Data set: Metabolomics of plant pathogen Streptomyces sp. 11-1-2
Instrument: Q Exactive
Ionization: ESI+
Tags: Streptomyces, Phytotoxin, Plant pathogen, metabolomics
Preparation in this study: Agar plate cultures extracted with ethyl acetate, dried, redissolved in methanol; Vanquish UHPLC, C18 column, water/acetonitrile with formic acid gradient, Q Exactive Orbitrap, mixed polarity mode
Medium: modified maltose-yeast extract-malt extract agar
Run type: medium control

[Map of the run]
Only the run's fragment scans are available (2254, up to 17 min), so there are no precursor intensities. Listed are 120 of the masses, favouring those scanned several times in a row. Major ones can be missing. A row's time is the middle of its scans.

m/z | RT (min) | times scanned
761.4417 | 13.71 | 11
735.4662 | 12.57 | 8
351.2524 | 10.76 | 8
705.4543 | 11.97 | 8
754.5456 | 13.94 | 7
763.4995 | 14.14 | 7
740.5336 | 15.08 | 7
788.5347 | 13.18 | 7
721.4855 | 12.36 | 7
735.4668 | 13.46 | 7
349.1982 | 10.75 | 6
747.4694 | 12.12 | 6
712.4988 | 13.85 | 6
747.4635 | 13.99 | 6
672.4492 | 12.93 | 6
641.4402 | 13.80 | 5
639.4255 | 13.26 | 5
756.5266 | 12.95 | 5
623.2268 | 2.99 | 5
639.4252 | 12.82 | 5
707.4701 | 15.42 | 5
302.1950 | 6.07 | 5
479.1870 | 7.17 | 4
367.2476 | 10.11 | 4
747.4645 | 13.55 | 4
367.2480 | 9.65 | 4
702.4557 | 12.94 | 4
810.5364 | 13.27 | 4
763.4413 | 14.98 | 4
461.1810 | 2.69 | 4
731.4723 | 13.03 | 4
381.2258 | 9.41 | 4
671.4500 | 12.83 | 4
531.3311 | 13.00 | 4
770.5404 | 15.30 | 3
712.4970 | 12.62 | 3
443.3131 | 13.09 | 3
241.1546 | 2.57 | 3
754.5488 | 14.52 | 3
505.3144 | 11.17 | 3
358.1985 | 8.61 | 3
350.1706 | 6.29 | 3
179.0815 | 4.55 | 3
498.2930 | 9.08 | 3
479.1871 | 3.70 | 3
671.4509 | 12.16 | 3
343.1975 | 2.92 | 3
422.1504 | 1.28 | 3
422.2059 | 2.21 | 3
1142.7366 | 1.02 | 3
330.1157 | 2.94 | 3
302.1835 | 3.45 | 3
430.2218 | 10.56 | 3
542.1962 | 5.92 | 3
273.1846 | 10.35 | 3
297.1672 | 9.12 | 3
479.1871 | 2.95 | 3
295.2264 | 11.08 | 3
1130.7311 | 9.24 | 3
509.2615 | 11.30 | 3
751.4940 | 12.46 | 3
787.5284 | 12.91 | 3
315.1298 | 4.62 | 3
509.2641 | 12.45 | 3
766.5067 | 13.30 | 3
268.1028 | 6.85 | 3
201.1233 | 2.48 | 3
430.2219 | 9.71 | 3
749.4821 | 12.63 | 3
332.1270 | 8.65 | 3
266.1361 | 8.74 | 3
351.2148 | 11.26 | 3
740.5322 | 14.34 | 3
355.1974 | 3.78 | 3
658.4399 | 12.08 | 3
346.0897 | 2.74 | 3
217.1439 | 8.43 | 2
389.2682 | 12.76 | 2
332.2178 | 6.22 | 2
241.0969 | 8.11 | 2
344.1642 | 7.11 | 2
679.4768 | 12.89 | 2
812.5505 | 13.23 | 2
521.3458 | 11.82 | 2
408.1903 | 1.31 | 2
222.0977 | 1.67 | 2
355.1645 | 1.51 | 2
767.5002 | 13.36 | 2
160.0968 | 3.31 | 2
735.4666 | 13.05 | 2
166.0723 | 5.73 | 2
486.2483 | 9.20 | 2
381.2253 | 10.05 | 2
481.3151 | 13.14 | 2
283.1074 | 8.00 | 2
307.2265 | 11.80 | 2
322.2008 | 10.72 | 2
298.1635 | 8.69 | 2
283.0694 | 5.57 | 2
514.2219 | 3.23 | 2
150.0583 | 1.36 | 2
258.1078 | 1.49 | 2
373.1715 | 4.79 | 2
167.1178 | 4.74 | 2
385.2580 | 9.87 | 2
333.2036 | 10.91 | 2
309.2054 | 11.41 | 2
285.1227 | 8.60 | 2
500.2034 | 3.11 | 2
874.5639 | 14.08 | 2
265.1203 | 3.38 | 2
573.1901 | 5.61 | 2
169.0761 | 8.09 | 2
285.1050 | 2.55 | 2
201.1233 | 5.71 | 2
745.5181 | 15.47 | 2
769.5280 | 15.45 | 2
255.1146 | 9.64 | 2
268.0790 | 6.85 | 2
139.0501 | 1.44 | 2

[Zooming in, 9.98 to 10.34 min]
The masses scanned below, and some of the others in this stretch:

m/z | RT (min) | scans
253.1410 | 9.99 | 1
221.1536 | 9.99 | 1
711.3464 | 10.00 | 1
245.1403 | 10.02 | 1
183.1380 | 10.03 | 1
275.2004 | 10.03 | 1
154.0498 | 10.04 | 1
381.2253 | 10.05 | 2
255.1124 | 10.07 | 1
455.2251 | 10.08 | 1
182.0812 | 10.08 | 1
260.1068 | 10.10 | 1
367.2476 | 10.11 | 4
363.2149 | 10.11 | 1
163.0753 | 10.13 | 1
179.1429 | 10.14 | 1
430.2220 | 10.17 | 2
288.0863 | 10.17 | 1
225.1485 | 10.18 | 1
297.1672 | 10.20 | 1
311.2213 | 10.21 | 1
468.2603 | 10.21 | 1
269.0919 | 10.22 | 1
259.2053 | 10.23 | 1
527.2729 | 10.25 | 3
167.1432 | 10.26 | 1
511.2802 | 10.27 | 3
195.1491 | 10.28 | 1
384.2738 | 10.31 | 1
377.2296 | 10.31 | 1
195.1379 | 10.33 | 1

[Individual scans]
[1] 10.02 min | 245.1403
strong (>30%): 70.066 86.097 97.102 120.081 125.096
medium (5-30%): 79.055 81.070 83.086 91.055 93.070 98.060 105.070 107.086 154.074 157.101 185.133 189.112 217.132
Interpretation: Fragments with one fitting formula: 125.096 C8H13O+, 120.081 C8H10N+, 107.086 C8H11+, 98.060 C5H8NO+, 97.102 C7H13+, 93.070 C7H9+, 86.097 C5H12N+, 83.086 C6H11+, 81.070 C6H9+, 79.055 C6H7+. Commonly read as 120.081 (phenylalanine immonium), 86.097 (leucine or isoleucine immonium), though other structures fit. No formula scored well. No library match.

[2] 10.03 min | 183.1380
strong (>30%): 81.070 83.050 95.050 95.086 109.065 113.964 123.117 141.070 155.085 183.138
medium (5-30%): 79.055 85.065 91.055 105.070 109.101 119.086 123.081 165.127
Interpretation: Ion formula C11H19O2+; adduct and structure open. Estimated probability 1.00.
Fragment ions:
  79.055 C6H7+
  81.070 C6H9+
  83.050 C5H7O+
  85.065 C5H9O+ (loss of C6H10O)
  91.055 C7H7+
  95.050 C6H7O+ (loss of C5H12O)
  95.086 C7H11+ (loss of C4H8O2)
  105.070 C8H9+
  109.065 C7H9O+ (loss of C4H10O)
  109.101 C8H13+ (loss of C3H6O2)
  119.086 C9H11+
  123.081 C8H11O+ (loss of C3H8O)
  123.117 C9H15+ (loss of C2H4O2)
  165.127 C11H17O+ (loss of H2O)
  183.138 precursor

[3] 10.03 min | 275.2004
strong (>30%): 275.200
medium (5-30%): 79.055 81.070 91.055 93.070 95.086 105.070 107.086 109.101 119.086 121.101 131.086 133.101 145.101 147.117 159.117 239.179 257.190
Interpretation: Ion formula C18H27O2+; adduct and structure open. Estimated probability 1.00.
Fragment ions:
  79.055 C6H7+
  81.070 C6H9+
  91.055 C7H7+
  93.070 C7H9+
  95.086 C7H11+
  105.070 C8H9+
  107.086 C8H11+
  109.101 C8H13+
  119.086 C9H11+
  121.101 C9H13+
  131.086 C10H11+
  133.101 C10H13+
  145.101 C11H13+
  147.117 C11H15+
  159.117 C12H15+
  239.179 C18H23+ (loss of 2 H2O)
  257.190 C18H25O+ (loss of H2O)
  275.200 precursor

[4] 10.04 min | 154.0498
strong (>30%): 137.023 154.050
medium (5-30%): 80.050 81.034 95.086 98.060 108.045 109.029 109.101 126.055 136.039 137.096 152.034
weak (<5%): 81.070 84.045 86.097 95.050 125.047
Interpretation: Ion formula C7H8NO3+; adduct and structure open. Estimated probability 1.00.
Fragment ions:
  80.050 C5H6N+ (loss of C2H2O3)
  81.034 C5H5O+ (loss of C2H3NO2)
  84.045 C4H6NO+ (loss of C3H2O2)
  95.050 C6H7O+ (loss of CHNO2)
  98.060 C5H8NO+ (loss of C2O2)
  108.045 C6H6NO+ (loss of CH2O2)
  109.029 C6H5O2+ (loss of CH3NO)
  126.055 C6H8NO2+ (loss of CO)
  136.039 C7H6NO2+ (loss of H2O)
  137.023 C7H5O3+ (loss of NH3)
  154.050 precursor

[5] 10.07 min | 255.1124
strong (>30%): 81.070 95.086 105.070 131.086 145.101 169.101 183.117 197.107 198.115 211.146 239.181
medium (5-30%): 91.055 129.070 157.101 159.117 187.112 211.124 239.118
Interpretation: Neutral losses: CO2 to 211.124. Tentative formulas, best first: C15H15N2O2+ 0.61. The first would be C15H14N2O2 as [M+H]+. If C15H15N2O2+: peaks explained: 211.124 C14H15N2+, 197.107 C13H13N2+, 187.112 C13H15O+, 183.117 C14H15+, 169.101 C13H13+, 159.117 C12H15+, 157.101 C12H13+, 145.101 C11H13+, 131.086 C10H11+, 129.070 C10H9+, 105.070 C8H9+, 95.086 C7H11+, 91.055 C7H7+, 81.070 C6H9+. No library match.

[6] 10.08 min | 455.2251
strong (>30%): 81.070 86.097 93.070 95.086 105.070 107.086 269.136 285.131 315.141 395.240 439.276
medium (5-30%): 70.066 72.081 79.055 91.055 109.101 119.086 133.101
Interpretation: Fragments with one fitting formula: 133.101 C10H13+, 119.086 C9H11+, 109.101 C8H13+, 107.086 C8H11+, 105.070 C8H9+, 95.086 C7H11+, 93.070 C7H9+, 91.055 C7H7+, 86.097 C5H12N+, 81.070 C6H9+. Commonly read as 91.055 (benzyl or tropylium), 86.097 (leucine or isoleucine immonium), though other structures fit. No formula scored well. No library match.

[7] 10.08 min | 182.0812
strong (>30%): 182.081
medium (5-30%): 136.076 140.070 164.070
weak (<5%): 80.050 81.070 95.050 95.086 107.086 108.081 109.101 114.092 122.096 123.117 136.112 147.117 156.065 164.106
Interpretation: Level 3: related to the [M+H-H2O]+ ion of 3,4-dihydroxyphenylglycol, OCC(O)c1ccc(O)c(O)c1, with +CH3N (+29.0265 Da). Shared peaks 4, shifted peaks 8. That gives C9H12NO3+. The scaffold is a hypothesis.
Fragment ions:
  81.070 C6H9+
  95.050 C6H7O+ (loss of C3H5NO2)
  107.086 C8H11+ (loss of CHNO3)
  108.081 C7H10N+ (loss of C2H2O3)
  136.076 C8H10NO+ (loss of CH2O2)
  140.070 C7H10NO2+ (loss of C2H2O)
  164.070 C9H10NO2+ (loss of H2O)
  182.081 precursor

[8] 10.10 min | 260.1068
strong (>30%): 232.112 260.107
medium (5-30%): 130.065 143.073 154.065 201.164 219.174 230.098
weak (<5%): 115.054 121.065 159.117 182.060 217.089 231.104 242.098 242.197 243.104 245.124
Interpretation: Ion C18H14NO+, likely [M+H]+ of C18H13NO; structure open. Estimated probability 0.91.
Fragment ions:
  115.054 C9H7+
  121.065 C8H9O+
  130.065 C9H8N+
  143.073 C10H9N+•
  154.065 C11H8N+
  182.060 C12H8NO+ (loss of C6H6)
  231.104 C17H13N+•
  232.112 C17H14N+ (loss of CO)
  260.107 precursor

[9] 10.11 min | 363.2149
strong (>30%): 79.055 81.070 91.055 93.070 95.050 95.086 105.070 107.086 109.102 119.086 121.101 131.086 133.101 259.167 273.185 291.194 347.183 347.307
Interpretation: Tentative composition C21H31O5+. Estimated probability 0.80.
Fragment ions:
  79.055 C6H7+
  81.070 C6H9+
  91.055 C7H7+
  93.070 C7H9+
  95.050 C6H7O+
  95.086 C7H11+
  105.070 C8H9+
  107.086 C8H11+
  109.102 C8H13+
  119.086 C9H11+
  121.101 C9H13+
  131.086 C10H11+
  133.101 C10H13+
  273.185 C18H25O2+ (loss of C3H6O3)

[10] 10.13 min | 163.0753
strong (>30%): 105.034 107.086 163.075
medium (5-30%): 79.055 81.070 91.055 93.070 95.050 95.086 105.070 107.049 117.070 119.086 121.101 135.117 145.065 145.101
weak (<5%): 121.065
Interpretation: Ion formula C10H11O2+; adduct and structure open. Estimated probability 1.00.
Fragment ions:
  79.055 C6H7+ (loss of C4H4O2)
  81.070 C6H9+ (loss of C4H2O2)
  91.055 C7H7+ (loss of C3H4O2)
  93.070 C7H9+ (loss of C3H2O2)
  95.050 C6H7O+ (loss of C4H4O)
  105.034 C7H5O+ (loss of C3H6O)
  105.070 C8H9+ (loss of C2H2O2)
  107.049 C7H7O+ (loss of C3H4O)
  107.086 C8H11+ (loss of C2O2)
  117.070 C9H9+ (loss of CH2O2)
  119.086 C9H11+ (loss of CO2)
  121.065 C8H9O+ (loss of C2H2O)
  145.065 C10H9O+ (loss of H2O)
  163.075 precursor

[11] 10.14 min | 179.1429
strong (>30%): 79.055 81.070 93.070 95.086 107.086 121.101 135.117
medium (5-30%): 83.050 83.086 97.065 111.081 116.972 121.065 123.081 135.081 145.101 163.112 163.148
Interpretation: Ion formula C12H19O+; adduct and structure open. Estimated probability 1.00.
Fragment ions:
  79.055 C6H7+
  81.070 C6H9+ (loss of C6H10O)
  83.050 C5H7O+ (loss of C7H12)
  83.086 C6H11+ (loss of C6H8O)
  93.070 C7H9+ (loss of C5H10O)
  95.086 C7H11+ (loss of C5H8O)
  97.065 C6H9O+ (loss of C6H10)
  107.086 C8H11+ (loss of C4H8O)
  111.081 C7H11O+ (loss of C5H8)
  121.065 C8H9O+ (loss of C4H10)
  121.101 C9H13+ (loss of C3H6O)
  123.081 C8H11O+ (loss of C4H8)
  135.081 C9H11O+ (loss of C3H8)
  135.117 C10H15+ (loss of C2H4O)
  145.101 C11H13+
  163.112 C11H15O+ (loss of CH4)

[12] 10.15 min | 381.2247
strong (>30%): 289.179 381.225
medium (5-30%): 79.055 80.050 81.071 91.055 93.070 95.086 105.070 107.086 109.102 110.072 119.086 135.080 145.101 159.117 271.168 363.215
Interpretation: Neutral losses: H2O to 363.215. Fragments with one fitting formula: 159.117 C12H15+, 145.101 C11H13+, 135.080 C9H11O+, 119.086 C9H11+, 110.072 C5H8N3+, 109.102 C8H13+, 107.086 C8H11+, 105.070 C8H9+, 95.086 C7H11+, 93.070 C7H9+, 91.055 C7H7+. Commonly read as 110.072 (histidine immonium), 91.055 (benzyl or tropylium), though other structures fit. No formula scored well. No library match.

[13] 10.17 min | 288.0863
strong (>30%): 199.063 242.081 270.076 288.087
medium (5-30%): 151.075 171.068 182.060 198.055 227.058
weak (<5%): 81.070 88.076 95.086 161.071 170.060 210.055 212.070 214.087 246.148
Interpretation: Ion C15H14NO5+, likely [M+H]+ of C15H13NO5; structure open. Estimated probability 0.93.
Fragment ions:
  151.075 C9H11O2+
  182.060 C12H8NO+
  198.055 C12H8NO2+ (loss of C3H6O3)
  199.063 C12H9NO2+•
  227.058 C13H9NO3+•
  242.081 C14H12NO3+ (loss of CH2O2)
  270.076 C15H12NO4+ (loss of H2O)
  288.087 precursor

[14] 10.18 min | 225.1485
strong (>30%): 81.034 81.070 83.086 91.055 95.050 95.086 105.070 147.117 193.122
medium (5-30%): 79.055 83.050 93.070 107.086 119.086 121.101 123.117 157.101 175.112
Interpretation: Ion formula C13H21O3+; adduct and structure open. Estimated probability 1.00.
Fragment ions:
  79.055 C6H7+
  81.034 C5H5O+
  81.070 C6H9+
  83.050 C5H7O+
  83.086 C6H11+
  91.055 C7H7+
  93.070 C7H9+
  95.050 C6H7O+
  95.086 C7H11+
  105.070 C8H9+
  107.086 C8H11+
  119.086 C9H11+
  121.101 C9H13+
  123.117 C9H15+
  147.117 C11H15+ (loss of C2H6O3)
  157.101 C12H13+
  175.112 C12H15O+
  193.122 C12H17O2+ (loss of CH4O)

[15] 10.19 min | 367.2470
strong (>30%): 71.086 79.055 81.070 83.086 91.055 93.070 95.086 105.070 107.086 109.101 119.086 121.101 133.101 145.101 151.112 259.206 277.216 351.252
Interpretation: Ion formula C21H35O5+; adduct and structure open. Estimated probability 0.98.
Fragment ions:
  71.086 C5H11+
  79.055 C6H7+
  81.070 C6H9+
  83.086 C6H11+
  91.055 C7H7+
  93.070 C7H9+
  95.086 C7H11+
  105.070 C8H9+
  107.086 C8H11+
  109.101 C8H13+
  119.086 C9H11+
  121.101 C9H13+
  133.101 C10H13+
  145.101 C11H13+
  151.112 C10H15O+
  259.206 C18H27O+
  277.216 C18H29O2+ (loss of C3H6O3)

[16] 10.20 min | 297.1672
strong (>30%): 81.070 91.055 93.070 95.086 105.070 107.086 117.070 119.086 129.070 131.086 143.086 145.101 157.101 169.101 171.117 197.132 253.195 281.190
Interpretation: Tentative composition C14H26NaO5+. This ion alone may not settle the call. Estimated probability 0.62.
Fragment ions:
  81.070 C6H9+
  91.055 C7H7+
  93.070 C7H9+
  95.086 C7H11+
  105.070 C8H9+
  107.086 C8H11+
  117.070 C9H9+
  119.086 C9H11+
  129.070 C10H9+
  131.086 C10H11+
  143.086 C11H11+
  145.101 C11H13+
  157.101 C12H13+
  169.101 C13H13+
  171.117 C13H15+

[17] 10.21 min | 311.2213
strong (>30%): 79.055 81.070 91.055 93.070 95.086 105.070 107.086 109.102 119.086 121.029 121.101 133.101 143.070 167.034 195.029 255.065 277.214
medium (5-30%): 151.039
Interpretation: Fragments with one fitting formula: 143.070 C7H11O3+, 133.101 C10H13+, 121.101 C9H13+, 119.086 C9H11+, 109.102 C8H13+, 107.086 C8H11+, 105.070 C8H9+, 95.086 C7H11+, 93.070 C7H9+, 91.055 C7H7+, 81.070 C6H9+, 79.055 C6H7+. Commonly read as 91.055 (benzyl or tropylium), though other structures fit. No formula scored well. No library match.

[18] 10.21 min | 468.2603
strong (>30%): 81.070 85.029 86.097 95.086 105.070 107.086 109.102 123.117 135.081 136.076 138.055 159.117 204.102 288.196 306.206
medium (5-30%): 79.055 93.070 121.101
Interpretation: Fragments with one fitting formula: 159.117 C12H15+, 138.055 C7H8NO2+, 136.076 C8H10NO+, 135.081 C9H11O+, 123.117 C9H15+, 121.101 C9H13+, 109.102 C8H13+, 107.086 C8H11+, 105.070 C8H9+, 95.086 C7H11+, 93.070 C7H9+, 86.097 C5H12N+, 85.029 C4H5O2+, 81.070 C6H9+. Commonly read as 136.076 (tyrosine immonium), 86.097 (leucine or isoleucine immonium), though other structures fit. Tentative formulas, best first: C24H38NO8+ 0.14. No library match.

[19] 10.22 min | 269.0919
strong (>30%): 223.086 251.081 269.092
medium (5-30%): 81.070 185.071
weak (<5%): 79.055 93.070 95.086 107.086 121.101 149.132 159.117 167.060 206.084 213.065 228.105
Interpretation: Ion C15H13N2O3+, likely [M+H]+ of C15H12N2O3; structure open. Estimated probability 0.99.
Fragment ions:
  93.070 C7H9+
  185.071 C11H9N2O+ (loss of C4H4O2)
  223.086 C14H11N2O+ (loss of CH2O2)
  251.081 C15H11N2O2+ (loss of H2O)
  269.092 precursor
Possible structures for C15H12N2O3 [M+H]+ (probability):
  4-oxo-4-(9H-pyrido[3,4-b]indol-1-yl)butanoic acid, O=C(O)CCC(=O)c1nccc2c1[nH]c1ccccc12 43%
  4-oxo-4-(9H-pyrido[2,3-b]indol-6-yl)butanoic acid, O=C(O)CCC(=O)c1ccc2[nH]c3ncccc3c2c1 5%
  something else 52%

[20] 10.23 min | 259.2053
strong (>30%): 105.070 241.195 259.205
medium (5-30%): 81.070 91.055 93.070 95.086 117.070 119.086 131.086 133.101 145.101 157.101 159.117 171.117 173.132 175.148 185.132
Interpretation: Ion formula C18H27O+; adduct and structure open. Estimated probability 1.00.
Fragment ions:
  81.070 C6H9+
  91.055 C7H7+
  93.070 C7H9+
  95.086 C7H11+
  105.070 C8H9+
  117.070 C9H9+
  119.086 C9H11+
  131.086 C10H11+
  133.101 C10H13+
  145.101 C11H13+
  157.101 C12H13+
  159.117 C12H15+
  171.117 C13H15+ (loss of C5H12O)
  173.132 C13H17+ (loss of C5H10O)
  175.148 C13H19+ (loss of C5H8O)
  185.132 C14H17+ (loss of C4H10O)
  241.195 C18H25+ (loss of H2O)
  259.205 precursor

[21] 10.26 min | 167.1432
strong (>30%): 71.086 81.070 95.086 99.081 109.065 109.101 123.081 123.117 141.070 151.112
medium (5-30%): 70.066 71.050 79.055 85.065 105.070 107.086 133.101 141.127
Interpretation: Neutral losses: C5H8 to 99.081. Fragments with one fitting formula: 151.112 C10H15O+, 141.127 C9H17O+, 123.117 C9H15+, 123.081 C8H11O+, 109.101 C8H13+, 109.065 C7H9O+, 107.086 C8H11+, 99.081 C6H11O+, 95.086 C7H11+, 85.065 C5H9O+, 81.070 C6H9+, 79.055 C6H7+. No formula scored well. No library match.

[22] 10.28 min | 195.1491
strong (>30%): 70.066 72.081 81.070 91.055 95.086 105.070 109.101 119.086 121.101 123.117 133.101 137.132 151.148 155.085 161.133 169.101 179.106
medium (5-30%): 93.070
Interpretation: Tentative composition C11H19N2O+. This ion alone may not settle the call. Estimated probability 0.64.
Fragment ions:
  70.066 C4H8N+
  72.081 C4H10N+
  81.070 C6H9+
  91.055 C7H7+
  93.070 C7H9+
  95.086 C7H11+
  105.070 C8H9+ (loss of C3H10N2O)
  109.101 C8H13+ (loss of C3H6N2O)
  119.086 C9H11+ (loss of C2H8N2O)
  121.101 C9H13+ (loss of C2H6N2O)
  123.117 C9H15+ (loss of C2H4N2O)
  133.101 C10H13+ (loss of CH6N2O)
  137.132 C10H17+ (loss of CH2N2O)

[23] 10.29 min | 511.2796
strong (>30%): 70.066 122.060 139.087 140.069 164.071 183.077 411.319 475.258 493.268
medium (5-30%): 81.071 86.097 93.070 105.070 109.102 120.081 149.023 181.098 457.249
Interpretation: Ion C29H39N2O6+, likely [M+H]+ of C29H38N2O6; structure open. Estimated probability 0.96.
Fragment ions:
  70.066 C4H8N+
  81.071 C6H9+
  86.097 C5H12N+
  93.070 C7H9+
  105.070 C8H9+
  109.102 C8H13+
  120.081 C8H10N+
  122.060 C7H8NO+
  139.087 C7H11N2O+
  149.023 C8H5O3+
  164.071 C9H10NO2+
  181.098 C9H13N2O2+
  183.077 C8H11N2O3+
  457.249 C29H33N2O3+ (loss of 3 H2O)

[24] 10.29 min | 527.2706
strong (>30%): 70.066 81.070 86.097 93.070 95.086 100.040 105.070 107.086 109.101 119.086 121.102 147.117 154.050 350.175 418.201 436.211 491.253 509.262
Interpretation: Neutral losses: H2O to 509.262. Fragments with one fitting formula: 154.050 C7H8NO3+, 147.117 C11H15+, 121.102 C9H13+, 119.086 C9H11+, 109.101 C8H13+, 107.086 C8H11+, 105.070 C8H9+, 100.040 C4H6NO2+, 95.086 C7H11+, 93.070 C7H9+, 86.097 C5H12N+, 81.070 C6H9+. Commonly read as 86.097 (leucine or isoleucine immonium), though other structures fit. No formula scored well. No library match.

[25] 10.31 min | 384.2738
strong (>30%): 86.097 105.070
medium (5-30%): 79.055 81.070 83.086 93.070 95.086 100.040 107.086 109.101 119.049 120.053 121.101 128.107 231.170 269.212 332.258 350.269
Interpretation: Tentative composition C21H38NO5+. Estimated probability 0.82.
Fragment ions:
  79.055 C6H7+
  81.070 C6H9+
  83.086 C6H11+
  86.097 C5H12N+
  93.070 C7H9+
  95.086 C7H11+
  100.040 C4H6NO2+
  105.070 C8H9+
  107.086 C8H11+
  109.101 C8H13+
  119.049 C8H7O+
  121.101 C9H13+
  128.107 C7H14NO+
  269.212 C16H29O3+

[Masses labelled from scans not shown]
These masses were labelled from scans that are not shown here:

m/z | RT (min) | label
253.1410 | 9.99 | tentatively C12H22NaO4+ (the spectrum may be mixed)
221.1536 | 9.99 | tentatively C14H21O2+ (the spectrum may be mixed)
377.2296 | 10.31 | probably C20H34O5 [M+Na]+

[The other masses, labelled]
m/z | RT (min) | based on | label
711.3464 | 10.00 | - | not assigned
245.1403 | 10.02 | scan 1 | not assigned
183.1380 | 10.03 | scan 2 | C11H19O2+
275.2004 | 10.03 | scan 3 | C18H27O2+
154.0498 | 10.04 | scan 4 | C7H8NO3+
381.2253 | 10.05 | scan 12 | not assigned
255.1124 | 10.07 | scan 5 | not assigned
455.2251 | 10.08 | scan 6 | not assigned
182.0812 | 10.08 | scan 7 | C9H12NO3+
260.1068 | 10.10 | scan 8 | probably C18H13NO [M+H]+
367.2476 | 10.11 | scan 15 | C21H35O5+
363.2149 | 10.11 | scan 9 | tentatively C21H31O5+
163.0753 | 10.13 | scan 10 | C10H11O2+
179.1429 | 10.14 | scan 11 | C12H19O+
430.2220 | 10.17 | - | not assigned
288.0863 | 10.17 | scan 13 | probably C15H13NO5 [M+H]+
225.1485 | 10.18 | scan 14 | C13H21O3+
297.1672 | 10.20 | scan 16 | tentatively C14H26NaO5+
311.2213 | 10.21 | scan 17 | not assigned
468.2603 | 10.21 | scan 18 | not assigned
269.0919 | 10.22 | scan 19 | probably C15H12N2O3 [M+H]+
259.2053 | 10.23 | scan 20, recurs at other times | C18H27O+ (perhaps background, or a peak's tail)
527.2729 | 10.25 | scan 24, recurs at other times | not assigned (perhaps background, or a peak's tail)
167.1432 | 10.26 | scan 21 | not assigned
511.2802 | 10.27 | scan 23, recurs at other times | probably C29H38N2O6 [M+H]+ (perhaps background, or a peak's tail)
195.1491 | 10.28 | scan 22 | tentatively C11H19N2O+
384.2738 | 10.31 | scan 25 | tentatively C21H38NO5+
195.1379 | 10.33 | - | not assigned